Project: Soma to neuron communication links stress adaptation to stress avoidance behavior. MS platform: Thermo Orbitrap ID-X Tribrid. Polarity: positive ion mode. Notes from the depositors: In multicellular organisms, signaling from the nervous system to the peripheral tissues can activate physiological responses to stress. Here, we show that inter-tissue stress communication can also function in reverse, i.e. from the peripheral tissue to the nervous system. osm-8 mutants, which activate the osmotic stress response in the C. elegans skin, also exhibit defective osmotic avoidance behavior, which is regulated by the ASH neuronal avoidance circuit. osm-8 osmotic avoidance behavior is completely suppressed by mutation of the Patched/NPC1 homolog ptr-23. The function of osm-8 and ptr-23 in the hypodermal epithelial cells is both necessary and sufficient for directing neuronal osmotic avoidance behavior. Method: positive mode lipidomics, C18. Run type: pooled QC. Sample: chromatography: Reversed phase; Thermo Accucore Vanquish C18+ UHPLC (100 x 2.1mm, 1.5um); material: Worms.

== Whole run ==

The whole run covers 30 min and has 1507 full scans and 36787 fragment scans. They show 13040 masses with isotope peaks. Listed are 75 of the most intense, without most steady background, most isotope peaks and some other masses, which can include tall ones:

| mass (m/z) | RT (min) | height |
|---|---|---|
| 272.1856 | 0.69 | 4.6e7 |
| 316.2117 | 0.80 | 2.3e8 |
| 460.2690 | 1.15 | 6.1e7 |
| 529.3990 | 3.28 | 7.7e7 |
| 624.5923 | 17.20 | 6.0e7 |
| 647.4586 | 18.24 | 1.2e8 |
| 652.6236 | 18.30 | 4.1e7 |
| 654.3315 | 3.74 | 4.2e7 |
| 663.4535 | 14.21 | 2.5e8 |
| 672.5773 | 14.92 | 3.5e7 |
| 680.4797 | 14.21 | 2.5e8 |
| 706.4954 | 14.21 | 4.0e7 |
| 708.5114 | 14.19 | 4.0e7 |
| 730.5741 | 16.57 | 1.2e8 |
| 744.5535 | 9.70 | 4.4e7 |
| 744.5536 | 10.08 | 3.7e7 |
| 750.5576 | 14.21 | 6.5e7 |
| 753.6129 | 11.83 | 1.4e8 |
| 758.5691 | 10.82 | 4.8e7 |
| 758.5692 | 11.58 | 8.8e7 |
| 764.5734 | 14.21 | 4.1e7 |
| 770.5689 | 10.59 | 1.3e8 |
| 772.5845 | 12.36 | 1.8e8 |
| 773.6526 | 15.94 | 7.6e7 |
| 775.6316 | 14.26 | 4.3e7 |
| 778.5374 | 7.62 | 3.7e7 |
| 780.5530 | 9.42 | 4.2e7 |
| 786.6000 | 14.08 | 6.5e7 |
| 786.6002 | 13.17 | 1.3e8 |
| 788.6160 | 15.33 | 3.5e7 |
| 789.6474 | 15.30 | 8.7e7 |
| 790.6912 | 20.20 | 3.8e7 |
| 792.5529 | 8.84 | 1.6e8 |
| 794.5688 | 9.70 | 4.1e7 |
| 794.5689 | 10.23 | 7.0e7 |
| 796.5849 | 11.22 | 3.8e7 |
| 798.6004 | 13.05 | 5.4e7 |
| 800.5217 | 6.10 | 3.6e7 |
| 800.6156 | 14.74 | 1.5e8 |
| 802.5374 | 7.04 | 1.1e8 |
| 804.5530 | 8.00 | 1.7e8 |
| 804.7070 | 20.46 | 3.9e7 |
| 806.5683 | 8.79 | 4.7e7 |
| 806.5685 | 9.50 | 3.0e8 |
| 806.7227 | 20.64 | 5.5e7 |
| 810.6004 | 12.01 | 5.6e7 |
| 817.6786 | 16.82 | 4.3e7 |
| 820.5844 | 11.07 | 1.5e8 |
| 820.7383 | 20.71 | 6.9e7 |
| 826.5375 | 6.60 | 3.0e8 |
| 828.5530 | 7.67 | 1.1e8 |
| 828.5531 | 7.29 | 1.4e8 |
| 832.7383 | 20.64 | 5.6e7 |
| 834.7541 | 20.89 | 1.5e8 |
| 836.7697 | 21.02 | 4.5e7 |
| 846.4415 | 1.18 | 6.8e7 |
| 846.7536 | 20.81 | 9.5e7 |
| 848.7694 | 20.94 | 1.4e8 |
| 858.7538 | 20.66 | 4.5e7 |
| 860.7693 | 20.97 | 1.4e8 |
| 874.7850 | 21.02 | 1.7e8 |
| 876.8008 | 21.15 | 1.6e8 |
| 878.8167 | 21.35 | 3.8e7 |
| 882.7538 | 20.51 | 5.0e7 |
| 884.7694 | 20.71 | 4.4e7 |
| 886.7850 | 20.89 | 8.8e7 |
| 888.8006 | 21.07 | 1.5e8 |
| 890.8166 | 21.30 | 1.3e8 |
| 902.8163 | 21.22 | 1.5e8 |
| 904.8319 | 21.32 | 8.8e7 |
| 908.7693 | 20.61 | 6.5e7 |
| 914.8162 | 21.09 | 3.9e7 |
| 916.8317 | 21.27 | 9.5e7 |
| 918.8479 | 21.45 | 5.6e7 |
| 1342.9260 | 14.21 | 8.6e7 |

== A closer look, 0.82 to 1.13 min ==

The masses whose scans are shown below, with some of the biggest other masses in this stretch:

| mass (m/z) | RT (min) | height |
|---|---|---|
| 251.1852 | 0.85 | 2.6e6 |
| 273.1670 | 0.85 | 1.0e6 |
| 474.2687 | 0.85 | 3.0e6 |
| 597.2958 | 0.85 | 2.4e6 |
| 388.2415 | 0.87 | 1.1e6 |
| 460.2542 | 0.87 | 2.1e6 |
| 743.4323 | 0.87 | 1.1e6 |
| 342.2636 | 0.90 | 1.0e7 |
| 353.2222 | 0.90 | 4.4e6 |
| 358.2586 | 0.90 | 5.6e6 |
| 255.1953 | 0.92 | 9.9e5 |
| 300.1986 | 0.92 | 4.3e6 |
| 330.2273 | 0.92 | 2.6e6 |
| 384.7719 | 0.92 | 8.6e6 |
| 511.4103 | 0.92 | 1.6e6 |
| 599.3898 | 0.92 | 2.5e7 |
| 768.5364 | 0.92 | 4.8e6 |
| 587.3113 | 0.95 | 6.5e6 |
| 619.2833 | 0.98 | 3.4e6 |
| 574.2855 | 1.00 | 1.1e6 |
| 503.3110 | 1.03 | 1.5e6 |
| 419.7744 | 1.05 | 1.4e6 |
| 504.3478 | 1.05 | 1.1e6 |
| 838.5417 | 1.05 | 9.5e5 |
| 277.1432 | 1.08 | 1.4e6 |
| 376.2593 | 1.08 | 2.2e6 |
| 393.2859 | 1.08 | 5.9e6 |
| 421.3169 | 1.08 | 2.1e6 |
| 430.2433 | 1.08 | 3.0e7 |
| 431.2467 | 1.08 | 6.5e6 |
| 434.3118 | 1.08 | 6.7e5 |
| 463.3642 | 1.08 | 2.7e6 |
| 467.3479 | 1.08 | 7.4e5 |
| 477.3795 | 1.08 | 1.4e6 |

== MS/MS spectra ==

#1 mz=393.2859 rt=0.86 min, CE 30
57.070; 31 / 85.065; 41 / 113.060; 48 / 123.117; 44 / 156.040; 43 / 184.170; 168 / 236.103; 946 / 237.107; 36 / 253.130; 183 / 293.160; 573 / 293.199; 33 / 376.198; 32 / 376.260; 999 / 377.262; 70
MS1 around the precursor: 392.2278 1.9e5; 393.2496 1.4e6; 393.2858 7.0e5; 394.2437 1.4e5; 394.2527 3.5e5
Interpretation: Best ion formula, uncertain: C21H37N4O3+. The spectrum may be mixed.
Peaks: 85.065 C5H9O+; 113.060 C6H9O2+; 123.117 C9H15+; 156.040 C5H6N3O3+; 184.170 C11H22NO+; 236.103 C11H14N3O3+; 293.160 C14H21N4O3+; 376.260 C21H34N3O3+ (loss of NH3)

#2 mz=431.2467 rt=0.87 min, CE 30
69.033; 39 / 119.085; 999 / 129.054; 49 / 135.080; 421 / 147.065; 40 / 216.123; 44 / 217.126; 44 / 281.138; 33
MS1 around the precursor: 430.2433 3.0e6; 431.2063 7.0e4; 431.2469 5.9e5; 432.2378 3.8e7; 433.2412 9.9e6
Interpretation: Ion formula C21H36NO8+; adduct and structure open. What was isolated is the M+1 isotope of that ion.

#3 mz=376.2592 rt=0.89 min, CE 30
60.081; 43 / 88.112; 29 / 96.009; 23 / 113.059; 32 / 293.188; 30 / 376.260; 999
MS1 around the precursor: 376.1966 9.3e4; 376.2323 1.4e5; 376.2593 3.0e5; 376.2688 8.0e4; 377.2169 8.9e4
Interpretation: C21H34N3O3+; most likely C21H33N3O3 as [M+H]+. No structure assigned. A better scan would help confirm this. The spectrum may be mixed.
Chance of each structure for C21H33N3O3 [M+H]+: CC(C)(C)C(=O)Nc1cc(NC(=O)C(C)(C)C)cc(NC(=O)C(C)(C)C)c1 0.43; CC(C)(C)C(=O)Nc1cccc(NC(=O)C(C)(C)C)c1NC(=O)C(C)(C)C 0.04; N-[3,5-bis(2-methylbutanoylamino)phenyl]-2-methylbutanamide, CCC(C)C(=O)Nc1cc(NC(=O)C(C)CC)cc(NC(=O)C(C)CC)c1 0.03; none of these 0.50
Peaks: 60.081 C3H10N+; 88.112 C5H14N+; 113.059 C6H9O2+; 293.188 C19H23N3+•; 376.260 precursor

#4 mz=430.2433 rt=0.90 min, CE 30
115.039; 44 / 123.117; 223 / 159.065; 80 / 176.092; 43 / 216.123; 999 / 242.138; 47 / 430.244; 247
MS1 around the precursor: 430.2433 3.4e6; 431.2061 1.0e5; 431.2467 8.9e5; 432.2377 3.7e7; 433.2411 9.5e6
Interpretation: [M+H]+ of C21H35NO8, probably COC(=O)CCC(=O)OCCN1C(C)(C)CC(OC(=O)CCC(=O)OC)CC1(C)C.
Chance of each structure for C21H35NO8 [M+H]+: COC(=O)CCC(=O)OCCN1C(C)(C)CC(OC(=O)CCC(=O)OC)CC1(C)C 0.77; none of these 0.23
Peaks: 115.039 C5H7O3+ (piece *C(=O)CCC(=O)OC); 123.117 C9H15+; 159.065 C7H11O4+ (piece *CCOC(=O)CCC(=O)OC); 176.092 C7H14NO4+; 216.123 C10H18NO4+; 242.138 C12H20NO4+; 430.244 precursor

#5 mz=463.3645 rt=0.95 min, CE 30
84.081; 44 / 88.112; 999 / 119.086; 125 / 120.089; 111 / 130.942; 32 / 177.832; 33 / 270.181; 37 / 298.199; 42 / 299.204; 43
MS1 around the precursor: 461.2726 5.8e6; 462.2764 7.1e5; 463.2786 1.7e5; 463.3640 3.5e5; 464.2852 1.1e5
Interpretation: Ranked ion formulas (unconfirmed): C26H47N4O3+ 0.74. Top candidate: [M+H]+ of C26H46N4O3. Assuming C26H47N4O3+: fragment formulas: 119.086 C9H11+, 88.112 C5H14N+, 84.081 C5H10N+.

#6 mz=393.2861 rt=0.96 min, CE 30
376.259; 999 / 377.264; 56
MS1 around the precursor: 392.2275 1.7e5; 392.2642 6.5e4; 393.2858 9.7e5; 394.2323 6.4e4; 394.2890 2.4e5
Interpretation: Appears at about the same time as scan 3, and together they fit one molecule, C21H33N3O3, as [M+H]+ there and [M+NH4]+ here. That would make the ion C21H37N4O3+.
Peaks: 376.259 C21H34N3O3+ (loss of NH3)

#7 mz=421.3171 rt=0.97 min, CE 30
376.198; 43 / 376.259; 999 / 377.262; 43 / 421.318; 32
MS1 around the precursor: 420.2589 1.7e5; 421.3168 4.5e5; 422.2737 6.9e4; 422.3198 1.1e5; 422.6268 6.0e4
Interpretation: Best ion formula, uncertain: C23H41N4O3+.
Peaks: 376.259 C21H34N3O3+ (loss of C2H7N); 421.318 precursor

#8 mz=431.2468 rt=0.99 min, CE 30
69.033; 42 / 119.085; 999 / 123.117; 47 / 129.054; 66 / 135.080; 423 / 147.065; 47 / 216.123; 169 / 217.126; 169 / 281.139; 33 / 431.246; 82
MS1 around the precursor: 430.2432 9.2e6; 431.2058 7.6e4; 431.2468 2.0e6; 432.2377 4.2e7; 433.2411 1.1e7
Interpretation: [M+H]+ of C21H35NO8, probably COC(=O)CCC(=O)OCCN1C(C)(C)CC(OC(=O)CCC(=O)OC)CC1(C)C. What was isolated is the M+1 isotope of that ion.

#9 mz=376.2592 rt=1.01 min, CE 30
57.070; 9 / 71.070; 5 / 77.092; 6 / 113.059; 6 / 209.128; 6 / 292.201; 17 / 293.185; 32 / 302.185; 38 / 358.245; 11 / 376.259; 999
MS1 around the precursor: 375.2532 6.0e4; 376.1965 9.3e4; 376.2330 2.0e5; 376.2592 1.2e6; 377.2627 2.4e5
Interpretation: Appears at about the same time as scan 7, which has this ion among its fragments, so it may be a piece formed before the scan. From this scan alone: Ion formula C21H34N3O3+; adduct and structure open.
Peaks: 57.070 C4H9+; 113.059 C6H9O2+; 209.128 C11H17N2O2+; 292.201 C16H26N3O2+ (loss of C5H8O); 293.185 C16H25N2O3+ (loss of C5H9N); 302.185 C17H24N3O2+ (loss of C4H10O); 376.259 precursor

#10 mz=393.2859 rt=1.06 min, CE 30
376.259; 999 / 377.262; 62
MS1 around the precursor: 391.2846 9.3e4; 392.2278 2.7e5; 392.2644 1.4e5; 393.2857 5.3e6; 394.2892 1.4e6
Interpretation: Appears at about the same time as scan 3, and together they fit one molecule, C21H33N3O3, as [M+H]+ there and [M+NH4]+ here. The ion is then C21H37N4O3+.
Chance of each structure for C21H33N3O3 [M+NH4]+: CC(C)(C)C(=O)Nc1cc(NC(=O)C(C)(C)C)cc(NC(=O)C(C)(C)C)c1 0.46; none of these 0.54
Peaks: 376.259 C21H34N3O3+ (loss of NH3)

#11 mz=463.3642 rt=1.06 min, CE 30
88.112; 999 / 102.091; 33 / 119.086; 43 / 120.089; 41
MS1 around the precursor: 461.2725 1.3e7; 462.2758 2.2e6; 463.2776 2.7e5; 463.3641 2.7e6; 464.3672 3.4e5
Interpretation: Ranked ion formulas (unconfirmed): C26H47N4O3+ 0.85. Top candidate: [M+H]+ of C26H46N4O3. Assuming C26H47N4O3+: assigned product ions: 119.086 C9H11+, 88.112 C5H14N+.

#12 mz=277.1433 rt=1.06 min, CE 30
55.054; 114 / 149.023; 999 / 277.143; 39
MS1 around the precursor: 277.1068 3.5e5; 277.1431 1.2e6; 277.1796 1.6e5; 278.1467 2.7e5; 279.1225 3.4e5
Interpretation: Ion formula C16H21O4+; adduct and structure open.
Peaks: 55.054 C4H7+; 149.023 C8H5O3+; 277.143 precursor

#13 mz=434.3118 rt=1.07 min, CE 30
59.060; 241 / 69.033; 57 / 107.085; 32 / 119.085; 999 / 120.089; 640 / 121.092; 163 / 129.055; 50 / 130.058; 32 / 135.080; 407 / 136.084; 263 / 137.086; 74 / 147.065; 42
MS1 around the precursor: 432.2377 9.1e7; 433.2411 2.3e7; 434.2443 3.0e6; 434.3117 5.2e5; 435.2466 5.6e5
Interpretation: Low-mass fragments fit 135.080 C9H11O+, 129.055 C6H9O3+, 119.085 C9H11+, 69.033 C4H5O+, 59.060 C2H7N2+. The spectrum may be mixed.

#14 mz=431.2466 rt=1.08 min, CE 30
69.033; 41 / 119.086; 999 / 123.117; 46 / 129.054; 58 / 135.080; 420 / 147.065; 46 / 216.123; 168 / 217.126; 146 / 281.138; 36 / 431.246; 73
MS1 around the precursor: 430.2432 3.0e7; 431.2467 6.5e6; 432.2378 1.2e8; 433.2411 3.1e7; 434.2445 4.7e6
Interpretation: [M+H]+ of C21H35NO8, probably COC(=O)CCC(=O)OCCN1C(C)(C)CC(OC(=O)CCC(=O)OC)CC1(C)C. What was isolated is the M+1 isotope of that ion.

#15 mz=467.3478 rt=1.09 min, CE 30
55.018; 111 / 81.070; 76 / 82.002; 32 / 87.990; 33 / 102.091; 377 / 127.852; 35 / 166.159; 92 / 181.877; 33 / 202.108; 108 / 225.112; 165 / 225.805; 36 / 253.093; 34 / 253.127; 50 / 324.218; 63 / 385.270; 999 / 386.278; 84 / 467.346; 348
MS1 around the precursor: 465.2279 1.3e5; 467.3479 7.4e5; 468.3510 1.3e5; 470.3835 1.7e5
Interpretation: Best ion formula, uncertain: C26H47N2O5+. Another ion of the same compound would help confirm this.
Peaks: 55.018 C3H3O+; 81.070 C6H9+; 102.091 C5H12NO+; 166.159 C11H20N+; 202.108 C9H16NO4+; 225.112 C12H17O4+; 385.270 C20H37N2O5+ (loss of C6H10); 467.346 precursor

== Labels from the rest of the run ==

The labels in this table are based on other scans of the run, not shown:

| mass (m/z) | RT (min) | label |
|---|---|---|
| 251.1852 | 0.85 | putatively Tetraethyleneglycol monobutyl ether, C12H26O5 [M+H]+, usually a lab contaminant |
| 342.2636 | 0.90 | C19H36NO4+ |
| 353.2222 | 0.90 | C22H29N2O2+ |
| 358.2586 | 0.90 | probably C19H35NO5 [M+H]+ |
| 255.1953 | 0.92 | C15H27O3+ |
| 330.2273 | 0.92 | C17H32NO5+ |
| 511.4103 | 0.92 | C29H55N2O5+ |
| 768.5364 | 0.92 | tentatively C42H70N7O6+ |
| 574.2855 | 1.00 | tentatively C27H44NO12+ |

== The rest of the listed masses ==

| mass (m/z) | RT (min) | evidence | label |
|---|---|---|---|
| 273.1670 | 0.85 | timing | probably [M+Na]+ of the molecule that gives 251.1852 (putatively Tetraethyleneglycol monobutyl ether), usually a lab contaminant |
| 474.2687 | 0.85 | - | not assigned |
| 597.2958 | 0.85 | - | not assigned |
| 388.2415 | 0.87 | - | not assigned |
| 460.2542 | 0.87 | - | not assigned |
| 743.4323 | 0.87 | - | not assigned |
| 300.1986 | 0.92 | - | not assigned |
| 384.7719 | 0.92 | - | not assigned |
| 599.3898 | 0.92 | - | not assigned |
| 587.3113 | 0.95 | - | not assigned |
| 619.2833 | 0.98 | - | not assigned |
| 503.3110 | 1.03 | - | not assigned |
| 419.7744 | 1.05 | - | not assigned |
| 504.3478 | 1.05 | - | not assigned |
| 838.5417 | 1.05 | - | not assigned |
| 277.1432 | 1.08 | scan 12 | C16H21O4+ |
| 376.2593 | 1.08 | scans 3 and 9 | probably C21H33N3O3 [M+H]+ (the spectrum may be mixed) |
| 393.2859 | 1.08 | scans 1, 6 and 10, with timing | probably [M+NH4]+ of the molecule that gives 376.2593 (C21H33N3O3) |
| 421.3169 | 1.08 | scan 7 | tentatively C23H41N4O3+ |
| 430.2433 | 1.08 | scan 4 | likely COC(=O)CCC(=O)OCCN1C(C)(C)CC(OC(=O)CCC(=O)OC)CC1(C)C, C21H35NO8 [M+H]+, usually a lab contaminant |
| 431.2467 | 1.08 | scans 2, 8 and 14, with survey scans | probably an isotope peak of 430.2433 |
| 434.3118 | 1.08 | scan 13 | not assigned |
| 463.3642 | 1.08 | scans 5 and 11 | not assigned |
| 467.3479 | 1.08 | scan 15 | tentatively C26H47N2O5+ |
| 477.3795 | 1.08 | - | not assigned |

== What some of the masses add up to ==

- At 0.85 min, 2 masses probably come from one molecule, putatively Tetraethyleneglycol monobutyl ether (C12H26O5), usually a lab contaminant: 251.1852 [M+H]+ and 273.1670 [M+Na]+.
- At 1.08 min, 2 masses probably come from one molecule, C21H33N3O3: 376.2593 [M+H]+ and 393.2859 [M+NH4]+.